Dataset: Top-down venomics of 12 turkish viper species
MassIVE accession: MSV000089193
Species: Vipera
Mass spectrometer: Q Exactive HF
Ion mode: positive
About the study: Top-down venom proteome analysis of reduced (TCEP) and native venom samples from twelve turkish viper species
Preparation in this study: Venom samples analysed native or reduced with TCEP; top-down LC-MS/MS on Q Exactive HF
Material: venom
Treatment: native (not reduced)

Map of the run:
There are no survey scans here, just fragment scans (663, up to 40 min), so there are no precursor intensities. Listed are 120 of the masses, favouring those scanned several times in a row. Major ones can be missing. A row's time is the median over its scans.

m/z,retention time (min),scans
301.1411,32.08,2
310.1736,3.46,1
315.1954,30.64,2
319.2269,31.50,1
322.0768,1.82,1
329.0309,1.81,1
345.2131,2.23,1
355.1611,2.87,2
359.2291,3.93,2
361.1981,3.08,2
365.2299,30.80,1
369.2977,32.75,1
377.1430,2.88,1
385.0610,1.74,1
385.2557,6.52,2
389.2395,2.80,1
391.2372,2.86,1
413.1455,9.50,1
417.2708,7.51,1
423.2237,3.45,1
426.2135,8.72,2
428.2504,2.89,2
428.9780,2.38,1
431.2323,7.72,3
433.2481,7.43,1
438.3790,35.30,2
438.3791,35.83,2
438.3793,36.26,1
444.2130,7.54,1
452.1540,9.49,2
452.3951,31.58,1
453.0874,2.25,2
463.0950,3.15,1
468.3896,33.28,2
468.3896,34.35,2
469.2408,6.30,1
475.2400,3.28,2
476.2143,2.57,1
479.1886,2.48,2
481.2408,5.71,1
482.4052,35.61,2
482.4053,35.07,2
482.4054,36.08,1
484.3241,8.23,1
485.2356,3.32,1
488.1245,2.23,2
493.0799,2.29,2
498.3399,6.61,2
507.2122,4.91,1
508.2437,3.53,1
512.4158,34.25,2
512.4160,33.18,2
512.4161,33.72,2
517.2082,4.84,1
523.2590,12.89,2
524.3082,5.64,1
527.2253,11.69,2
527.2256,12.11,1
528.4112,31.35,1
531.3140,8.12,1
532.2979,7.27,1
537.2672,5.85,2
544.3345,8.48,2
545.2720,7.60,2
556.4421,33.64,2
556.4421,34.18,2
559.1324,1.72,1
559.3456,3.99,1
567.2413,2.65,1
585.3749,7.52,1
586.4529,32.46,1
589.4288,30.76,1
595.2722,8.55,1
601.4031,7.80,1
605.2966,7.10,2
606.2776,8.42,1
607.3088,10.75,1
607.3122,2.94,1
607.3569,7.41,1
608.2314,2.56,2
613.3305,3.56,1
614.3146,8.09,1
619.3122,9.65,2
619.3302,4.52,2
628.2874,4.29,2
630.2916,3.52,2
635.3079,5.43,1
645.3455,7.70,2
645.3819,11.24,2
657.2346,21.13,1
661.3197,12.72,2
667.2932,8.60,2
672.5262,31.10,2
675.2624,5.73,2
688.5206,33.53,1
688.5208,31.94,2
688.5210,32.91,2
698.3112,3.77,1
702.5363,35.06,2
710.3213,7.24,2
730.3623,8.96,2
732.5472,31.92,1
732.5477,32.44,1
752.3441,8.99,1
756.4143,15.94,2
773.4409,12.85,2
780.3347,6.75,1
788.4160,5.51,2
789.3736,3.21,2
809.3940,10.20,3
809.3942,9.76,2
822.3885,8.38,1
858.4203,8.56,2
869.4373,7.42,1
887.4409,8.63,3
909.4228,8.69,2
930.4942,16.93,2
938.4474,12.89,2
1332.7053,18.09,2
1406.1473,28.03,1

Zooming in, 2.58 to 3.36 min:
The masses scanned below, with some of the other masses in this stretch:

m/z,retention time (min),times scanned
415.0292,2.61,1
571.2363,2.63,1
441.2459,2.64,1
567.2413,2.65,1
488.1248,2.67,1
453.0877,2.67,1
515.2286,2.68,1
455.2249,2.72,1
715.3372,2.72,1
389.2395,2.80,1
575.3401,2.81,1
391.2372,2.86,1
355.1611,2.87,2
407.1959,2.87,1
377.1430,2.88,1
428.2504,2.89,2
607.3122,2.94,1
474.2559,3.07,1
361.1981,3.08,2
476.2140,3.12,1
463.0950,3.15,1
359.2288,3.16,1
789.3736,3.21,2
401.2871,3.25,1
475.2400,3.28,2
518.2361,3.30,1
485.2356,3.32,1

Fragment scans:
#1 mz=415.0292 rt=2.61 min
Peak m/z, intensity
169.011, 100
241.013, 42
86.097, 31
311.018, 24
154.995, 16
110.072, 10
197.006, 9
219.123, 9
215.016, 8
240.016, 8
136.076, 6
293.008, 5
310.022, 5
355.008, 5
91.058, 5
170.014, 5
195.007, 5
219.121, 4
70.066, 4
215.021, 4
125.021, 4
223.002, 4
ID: By mass alone: 136.076 C8H10NO+, 110.072 C5H8N3+, 86.097 C5H12N+. Possible markers: 86.097 (leucine or isoleucine immonium). No formula scored well. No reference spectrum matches.

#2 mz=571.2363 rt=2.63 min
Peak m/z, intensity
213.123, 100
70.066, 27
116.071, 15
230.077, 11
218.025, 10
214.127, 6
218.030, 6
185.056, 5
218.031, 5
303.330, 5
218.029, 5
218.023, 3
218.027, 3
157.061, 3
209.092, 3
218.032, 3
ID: Assigned ions: 230.077 C8H12N3O5+, 213.123 C10H17N2O3+, 116.071 C5H10NO2+, 70.066 C4H8N+. Composition C23H35N6O11+; not identified further. Class: Polypeptides.

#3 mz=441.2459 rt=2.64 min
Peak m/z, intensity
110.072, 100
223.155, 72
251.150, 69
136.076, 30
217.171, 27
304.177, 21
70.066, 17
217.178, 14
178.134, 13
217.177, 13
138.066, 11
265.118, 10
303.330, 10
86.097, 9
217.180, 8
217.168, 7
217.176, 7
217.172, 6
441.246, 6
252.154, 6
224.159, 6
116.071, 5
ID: Fragment formulas: 217.171 C14H21N2+, 136.076 C8H10NO+, 110.072 C5H8N3+, 70.066 C4H8N+. Ion C19H33N6O6+, likely [M+H]+ of C19H32N6O6; structure open. Class: Polypeptides.
Candidates for C19H32N6O6 [M+H]+, with the chance of each: CC(C)CC(NC(=O)C(N)Cc1cnc[nH]1)C(=O)NC(C)C(=O)NC(C(=O)O)C(C)O (in silico): 0.09; CCC(C)C(NC(=O)C(N)Cc1cnc[nH]1)C(=O)NC(C)C(=O)NC(C(=O)O)C(C)O (in silico): 0.03; something else: 0.88

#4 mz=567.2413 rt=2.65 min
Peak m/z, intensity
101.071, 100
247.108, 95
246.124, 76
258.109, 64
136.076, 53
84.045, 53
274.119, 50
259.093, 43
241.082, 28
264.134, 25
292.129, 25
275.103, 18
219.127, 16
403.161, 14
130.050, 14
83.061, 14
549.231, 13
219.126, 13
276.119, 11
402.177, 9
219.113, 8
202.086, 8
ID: Assigned product ions: 247.108 C13H15N2O3+, 246.124 C13H16N3O2+, 101.071 C4H9N2O+. Best ion formula, uncertain: C24H35N6O10+. Class: Polypeptides.
Candidates for C24H34N6O10 [M+H]+, with the chance of each: NC(=O)CCC(NC(=O)C(N)Cc1ccc(O)cc1)C(=O)NC(CCC(N)=O)C(=O)NC(CCC(=O)O)C(=O)O: 0.19; Glu-Gln-Gln-Tyr, NC(=O)CCC(NC(=O)C(N)CCC(=O)O)C(=O)NC(CCC(N)=O)C(=O)NC(Cc1ccc(O)cc1)C(=O)O: 0.04; something else: 0.77

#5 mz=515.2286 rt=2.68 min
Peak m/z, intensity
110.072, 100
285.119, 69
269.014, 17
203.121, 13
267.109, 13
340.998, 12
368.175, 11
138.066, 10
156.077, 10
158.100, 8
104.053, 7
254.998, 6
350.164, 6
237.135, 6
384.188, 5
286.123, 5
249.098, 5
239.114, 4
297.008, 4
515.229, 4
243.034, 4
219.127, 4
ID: Ion C21H35N6O7S+, likely [M+H]+ of C21H34N6O7S; structure open.

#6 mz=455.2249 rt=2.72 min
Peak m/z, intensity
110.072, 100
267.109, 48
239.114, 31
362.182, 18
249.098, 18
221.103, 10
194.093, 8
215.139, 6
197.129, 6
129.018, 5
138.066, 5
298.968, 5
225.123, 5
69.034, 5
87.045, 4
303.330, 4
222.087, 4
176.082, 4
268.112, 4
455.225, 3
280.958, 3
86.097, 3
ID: Fragments: 362.182 C17H24N5O4+, 267.109 C11H15N4O4+, 194.093 C9H12N3O2+, 110.072 C5H8N3+. Ion C19H31N6O7+, likely [M+H]+ of C19H30N6O7; structure open. Class: Polypeptides.

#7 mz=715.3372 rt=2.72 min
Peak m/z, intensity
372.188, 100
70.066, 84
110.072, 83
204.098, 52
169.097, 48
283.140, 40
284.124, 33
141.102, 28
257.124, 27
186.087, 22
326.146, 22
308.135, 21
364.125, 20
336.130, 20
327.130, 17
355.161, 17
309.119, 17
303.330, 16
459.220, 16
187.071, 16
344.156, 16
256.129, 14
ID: By mass alone: 110.072 C5H8N3+, 70.066 C4H8N+. Possible markers: 110.072 (histidine immonium), 70.066 (proline immonium). Tentative formulas, best first: C27H51N6O16+, score 0.09. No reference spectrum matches.

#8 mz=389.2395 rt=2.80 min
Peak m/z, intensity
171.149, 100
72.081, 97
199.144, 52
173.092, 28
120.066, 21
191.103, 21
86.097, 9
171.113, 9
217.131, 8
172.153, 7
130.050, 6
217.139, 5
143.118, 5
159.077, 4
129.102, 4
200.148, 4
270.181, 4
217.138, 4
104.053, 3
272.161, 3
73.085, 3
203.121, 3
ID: Fragment formulas: 199.144 C10H19N2O2+, 191.103 C7H15N2O4+, 173.092 C7H13N2O3+, 171.149 C9H19N2O+, 120.066 C4H10NO3+, 72.081 C4H10N+. Ion C17H33N4O6+, likely [M+H]+ of C17H32N4O6; structure open. Class: Polypeptides.
Candidates for C17H32N4O6 [M+H]+, with the chance of each: CC(NC(=O)C(NC(=O)C(N)C(C)C)C(C)C)C(=O)NC(C(=O)O)C(C)O (in silico): 0.21; CC(N)C(=O)NC(C(=O)NC(C(=O)NC(C(=O)O)C(C)O)C(C)C)C(C)C: 0.05; something else: 0.74

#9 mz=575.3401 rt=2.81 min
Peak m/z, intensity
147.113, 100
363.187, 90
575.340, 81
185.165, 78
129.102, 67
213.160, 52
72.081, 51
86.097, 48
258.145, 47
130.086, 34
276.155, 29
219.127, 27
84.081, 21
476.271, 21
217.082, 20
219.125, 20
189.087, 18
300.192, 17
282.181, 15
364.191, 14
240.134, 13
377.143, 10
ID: Assigned product ions: 363.187 C14H27N4O7+, 185.165 C10H21N2O+, 147.113 C6H15N2O2+, 129.102 C6H13N2O+. Ion C25H47N6O9+, likely [M+H]+ of C25H46N6O9; structure open.
Candidates for C25H46N6O9 [M+H]+, with the chance of each: CCC(C)C(NC(=O)C(NC(=O)C(CCCCN)NC(=O)C(N)CCC(=O)O)C(C)C)C(=O)NC(CO)C(=O)O: 0.18; CC(C)CC(N)C(=O)NC(C(=O)NC(CCCCN)C(=O)NC(C(=O)NC(CC(=O)O)C(=O)O)C(C)C)C(C)O: 0.09; something else: 0.73

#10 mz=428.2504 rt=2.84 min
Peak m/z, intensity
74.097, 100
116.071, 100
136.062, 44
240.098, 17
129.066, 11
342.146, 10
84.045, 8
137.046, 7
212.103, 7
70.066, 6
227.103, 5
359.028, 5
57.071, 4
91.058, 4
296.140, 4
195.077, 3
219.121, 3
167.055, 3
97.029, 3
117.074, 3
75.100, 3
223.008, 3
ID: Fragment formulas: 240.098 C10H14N3O4+, 116.071 C5H10NO2+, 74.097 C4H12N+. Best ion formula, uncertain: C19H34N5O6+.

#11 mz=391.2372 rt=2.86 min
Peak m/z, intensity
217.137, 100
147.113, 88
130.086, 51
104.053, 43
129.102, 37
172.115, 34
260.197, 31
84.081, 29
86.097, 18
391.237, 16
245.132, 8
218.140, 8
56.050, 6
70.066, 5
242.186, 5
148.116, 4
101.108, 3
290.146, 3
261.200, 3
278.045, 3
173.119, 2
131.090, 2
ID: Assigned product ions: 217.137 C10H21N2OS+, 172.115 C9H18NS+, 147.113 C6H15N2O2+, 130.086 C6H12NO2+, 129.102 C6H13N2O+, 104.053 C4H10NS+. Tentatively methionylisoleucyllysine, CCC(C)C(NC(=O)C(N)CCSC)C(=O)NC(CCCCN)C(=O)O or a related isomer (C17H34N4O4S, [M+H]+). Class: Polypeptides.

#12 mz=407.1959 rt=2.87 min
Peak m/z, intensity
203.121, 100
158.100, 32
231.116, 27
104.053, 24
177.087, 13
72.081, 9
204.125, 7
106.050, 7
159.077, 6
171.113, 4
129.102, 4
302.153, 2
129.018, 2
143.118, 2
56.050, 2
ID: Peaks explained: 231.116 C10H19N2O2S+, 203.121 C9H19N2OS+, 177.087 C6H13N2O4+, 158.100 C8H16NS+, 104.053 C4H10NS+, 72.081 C4H10N+. Best ion formula, uncertain: C16H31N4O6S+.
Candidates for C16H30N4O6S [M+H]+, with the chance of each: CSCCC(N)C(=O)NC(C(=O)NC(C)C(=O)NC(CO)C(=O)O)C(C)C (in silico): 0.08; CSCCC(N)C(=O)NC(C(=O)NC(C(=O)NCC(=O)O)C(C)O)C(C)C (in silico): 0.04; something else: 0.88

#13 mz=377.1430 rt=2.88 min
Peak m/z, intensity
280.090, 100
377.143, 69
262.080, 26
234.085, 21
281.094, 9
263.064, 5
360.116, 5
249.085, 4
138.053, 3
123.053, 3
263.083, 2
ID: Assigned product ions: 360.116 C15H19N3NaO6+, 280.090 C10H15N3NaO5+, 263.064 C10H12N2NaO5+, 262.080 C10H13N3NaO4+, 234.085 C9H13N3NaO3+. Ion C15H22N4NaO6+, likely [M+Na]+ of C15H22N4O6; structure open. Class: Polypeptides.
Candidates for C15H22N4O6 [M+Na]+, with the chance of each: NC(=O)CCC(NC(=O)C1CCC(=O)N1)C(=O)N1CCCC1C(=O)O (in silico): 0.19; something else: 0.81

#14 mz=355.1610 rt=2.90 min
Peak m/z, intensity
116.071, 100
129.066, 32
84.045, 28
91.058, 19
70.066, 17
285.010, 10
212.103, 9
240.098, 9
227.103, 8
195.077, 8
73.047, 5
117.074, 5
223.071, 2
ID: Elutes with scan 13, and the two masses fit one molecule, C15H22N4O6, as [M+Na]+ there and [M+H]+ here. That would make the ion C15H23N4O6+.
Candidates for C15H22N4O6 [M+H]+, with the chance of each: NC(=O)CCC(NC(=O)C1CCC(=O)N1)C(=O)N1CCCC1C(=O)O (in silico): 0.11; something else: 0.89

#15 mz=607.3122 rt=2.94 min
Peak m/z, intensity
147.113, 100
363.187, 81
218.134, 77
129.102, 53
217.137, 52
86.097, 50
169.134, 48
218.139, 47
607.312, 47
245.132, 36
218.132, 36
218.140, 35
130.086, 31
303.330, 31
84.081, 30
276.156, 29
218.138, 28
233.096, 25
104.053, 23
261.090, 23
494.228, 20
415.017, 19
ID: By mass alone: 147.113 C6H15N2O2+, 130.086 C6H12NO2+, 129.102 C6H13N2O+, 86.097 C5H12N+, 84.081 C5H10N+. Possible markers: 86.097 (leucine or isoleucine immonium), 84.081 (lysine or pipecolate immonium). No formula scored well. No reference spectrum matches.

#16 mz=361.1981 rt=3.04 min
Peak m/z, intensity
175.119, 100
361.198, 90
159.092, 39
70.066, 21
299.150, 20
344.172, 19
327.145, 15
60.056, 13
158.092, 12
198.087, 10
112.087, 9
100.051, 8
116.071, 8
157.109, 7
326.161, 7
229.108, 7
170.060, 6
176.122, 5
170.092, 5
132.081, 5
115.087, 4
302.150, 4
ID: Neutral losses: NH3 to 344.172. Assigned product ions: 175.119 C6H15N4O2+, 159.092 C10H11N2+, 70.066 C4H8N+. Tentatively tryptophylarginine, NC(N)=NCCCC(NC(=O)C(N)Cc1c[nH]c2ccccc12)C(=O)O or a related isomer (C17H24N6O3, [M+H]+). Class: Carboxylic acids and derivatives.

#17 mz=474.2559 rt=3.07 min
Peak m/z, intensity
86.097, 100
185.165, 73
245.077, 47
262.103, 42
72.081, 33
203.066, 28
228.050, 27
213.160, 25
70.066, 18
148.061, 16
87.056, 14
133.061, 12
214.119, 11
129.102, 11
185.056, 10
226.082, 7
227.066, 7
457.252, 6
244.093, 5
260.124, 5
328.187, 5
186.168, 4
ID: Peaks explained: 245.077 C9H13N2O6+, 185.165 C10H21N2O+, 86.097 C5H12N+. Ion C20H36N5O8+, likely [M+H]+ of C20H35N5O8; structure open. Class: Polypeptides.
Candidates for C20H35N5O8 [M+H]+, with the chance of each: CC(C)CC(NC(=O)C(N)C(C)C)C(=O)NC(CC(N)=O)C(=O)NC(CCC(=O)O)C(=O)O (in silico): 0.13; something else: 0.87

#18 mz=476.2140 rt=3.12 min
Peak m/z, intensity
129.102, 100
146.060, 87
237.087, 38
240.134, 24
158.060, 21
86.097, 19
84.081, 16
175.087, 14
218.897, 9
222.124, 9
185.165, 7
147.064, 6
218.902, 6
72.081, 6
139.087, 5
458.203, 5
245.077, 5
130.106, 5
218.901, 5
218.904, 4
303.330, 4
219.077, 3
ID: Assigned ions: 240.134 C11H18N3O3+, 237.087 C11H13N2O4+, 146.060 C9H8NO+, 129.102 C6H13N2O+. Ion C22H30N5O7+, likely [M+H]+ of C22H29N5O7; structure open.
Candidates for C22H29N5O7 [M+H]+, with the chance of each: NCCCCC(NC(=O)C1CCC(=O)N1)C(=O)NC(CC1(O)C(=O)Nc2ccccc21)C(=O)O (in silico): 0.19; something else: 0.81

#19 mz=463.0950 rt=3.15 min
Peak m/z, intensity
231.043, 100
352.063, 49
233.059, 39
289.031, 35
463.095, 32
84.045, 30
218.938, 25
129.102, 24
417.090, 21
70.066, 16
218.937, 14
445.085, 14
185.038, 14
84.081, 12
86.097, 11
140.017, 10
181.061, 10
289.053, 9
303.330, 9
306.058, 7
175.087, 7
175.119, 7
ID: Neutral losses: H2O to 445.085, CH2O2 to 417.090. By mass alone: 129.102 C6H13N2O+, 86.097 C5H12N+, 84.081 C5H10N+, 84.045 C4H6NO+, 70.066 C4H8N+. Possible markers: 84.045 (glutamate or glutamine fragment), 70.066 (proline immonium). Tentative formulas, best first: C16H23N4O8S2+, score 0.14. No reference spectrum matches.

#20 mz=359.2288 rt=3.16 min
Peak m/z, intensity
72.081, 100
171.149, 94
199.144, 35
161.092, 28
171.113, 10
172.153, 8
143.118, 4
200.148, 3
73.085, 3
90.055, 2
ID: Tentatively CC(NC(=O)C(C)NC(=O)C(NC(=O)C(N)C(C)C)C(C)C)C(=O)O or a related isomer (C16H30N4O5, [M+H]+). Class: Polypeptides.

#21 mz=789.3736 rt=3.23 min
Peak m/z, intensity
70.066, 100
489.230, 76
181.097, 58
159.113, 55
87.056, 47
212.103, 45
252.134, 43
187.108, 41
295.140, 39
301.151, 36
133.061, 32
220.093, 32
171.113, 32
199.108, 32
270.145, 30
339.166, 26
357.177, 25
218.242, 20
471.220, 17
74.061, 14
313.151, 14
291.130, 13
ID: By mass alone: 87.056 C3H7N2O+, 74.061 C3H8NO+, 70.066 C4H8N+. Possible markers: 70.066 (proline immonium). No formula scored well. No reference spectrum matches.

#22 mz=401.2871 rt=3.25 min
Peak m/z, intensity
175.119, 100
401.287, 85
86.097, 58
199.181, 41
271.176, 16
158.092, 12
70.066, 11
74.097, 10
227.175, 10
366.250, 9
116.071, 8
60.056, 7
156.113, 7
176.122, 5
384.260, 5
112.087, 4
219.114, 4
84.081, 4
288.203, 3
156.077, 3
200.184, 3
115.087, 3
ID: Assigned ions: 271.176 C12H23N4O3+, 199.181 C11H23N2O+, 175.119 C6H15N4O2+, 86.097 C5H12N+. isoleucylleucylarginine, CCC(C)C(N)C(=O)NC(CC(C)C)C(=O)NC(CCCN=C(N)N)C(=O)O or a close isomer (C18H36N6O4, [M+H]+). Class: Polypeptides.

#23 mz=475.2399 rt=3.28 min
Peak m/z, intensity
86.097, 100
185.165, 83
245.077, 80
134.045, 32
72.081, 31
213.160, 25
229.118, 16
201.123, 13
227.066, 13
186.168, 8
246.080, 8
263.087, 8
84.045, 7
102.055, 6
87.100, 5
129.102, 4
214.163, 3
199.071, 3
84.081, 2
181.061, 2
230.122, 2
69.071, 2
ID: Assigned product ions: 245.077 C9H13N2O6+, 185.165 C10H21N2O+, 86.097 C5H12N+. Ion C20H35N4O9+, likely [M+H]+ of C20H34N4O9; structure open. Class: Polypeptides.

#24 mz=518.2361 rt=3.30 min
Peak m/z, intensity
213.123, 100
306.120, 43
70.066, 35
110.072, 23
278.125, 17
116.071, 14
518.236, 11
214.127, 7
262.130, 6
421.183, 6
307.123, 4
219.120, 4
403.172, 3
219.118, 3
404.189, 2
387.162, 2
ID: Fragments: 421.183 C18H25N6O6+, 306.120 C13H16N5O4+, 213.123 C10H17N2O3+, 116.071 C5H10NO2+, 110.072 C5H8N3+, 70.066 C4H8N+. Ion C23H32N7O7+, likely [M+H]+ of C23H31N7O7; structure open. Class: Polypeptides.
Candidates for C23H31N7O7 [M+H]+, with the chance of each: O=C1CCC(C(=O)NCC(=O)NC(Cc2cnc[nH]2)C(=O)N2CCCC2C(=O)N2CCCC2C(=O)O)N1 (in silico): 0.14; something else: 0.86

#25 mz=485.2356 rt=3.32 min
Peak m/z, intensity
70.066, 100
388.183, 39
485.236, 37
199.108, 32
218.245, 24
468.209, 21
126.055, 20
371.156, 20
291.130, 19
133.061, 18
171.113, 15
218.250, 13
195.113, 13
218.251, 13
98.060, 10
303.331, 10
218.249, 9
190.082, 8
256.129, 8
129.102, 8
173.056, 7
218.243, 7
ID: By mass alone: 173.056 C6H9N2O4+, 129.102 C6H13N2O+, 126.055 C6H8NO2+, 98.060 C5H8NO+, 70.066 C4H8N+. Possible markers: 70.066 (proline immonium). Tentative formulas, best first: C20H33N6O8+, score 0.25. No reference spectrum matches.

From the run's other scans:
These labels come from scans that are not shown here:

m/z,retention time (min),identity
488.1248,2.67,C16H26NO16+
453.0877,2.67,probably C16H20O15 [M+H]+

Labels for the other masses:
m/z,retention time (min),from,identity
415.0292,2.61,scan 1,unlabelled
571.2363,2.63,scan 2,C23H35N6O11+
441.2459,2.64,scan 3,probably C19H32N6O6 [M+H]+
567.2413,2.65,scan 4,tentatively C24H35N6O10+
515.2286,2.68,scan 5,probably C21H34N6O7S [M+H]+
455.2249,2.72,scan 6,probably C19H30N6O7 [M+H]+
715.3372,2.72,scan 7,unlabelled
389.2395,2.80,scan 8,probably C17H32N4O6 [M+H]+
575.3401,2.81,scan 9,probably C25H46N6O9 [M+H]+
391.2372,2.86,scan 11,"tentatively methionylisoleucyllysine or an isomer, C17H34N4O4S [M+H]+"
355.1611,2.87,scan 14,probably C15H22N4O6 [M+H]+
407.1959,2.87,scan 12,tentatively C16H31N4O6S+
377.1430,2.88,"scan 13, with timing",probably [M+Na]+ of the molecule that gives 355.1611 (C15H22N4O6)
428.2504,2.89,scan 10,tentatively C19H34N5O6+
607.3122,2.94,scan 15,unlabelled
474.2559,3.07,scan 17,probably C20H35N5O8 [M+H]+
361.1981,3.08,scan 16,"tentatively tryptophylarginine or an isomer, C17H24N6O3 [M+H]+"
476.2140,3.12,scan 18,probably C22H29N5O7 [M+H]+
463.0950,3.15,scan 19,unlabelled
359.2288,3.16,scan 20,"tentatively CC(NC(=O)C(C)NC(=O)C(NC(=O)C(N)C(C)C)C(C)C)C(=O)O or an isomer, C16H30N4O5 [M+H]+"
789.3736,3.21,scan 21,unlabelled
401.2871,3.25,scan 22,"isoleucylleucylarginine or an isomer, C18H36N6O4 [M+H]+"
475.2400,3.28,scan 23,probably C20H34N4O9 [M+H]+
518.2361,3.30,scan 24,probably C23H31N7O7 [M+H]+
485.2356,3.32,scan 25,unlabelled

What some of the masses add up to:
- At 2.87 min, 2 masses probably come from one molecule, C15H22N4O6: 355.1611 [M+H]+ and 377.1430 [M+Na]+.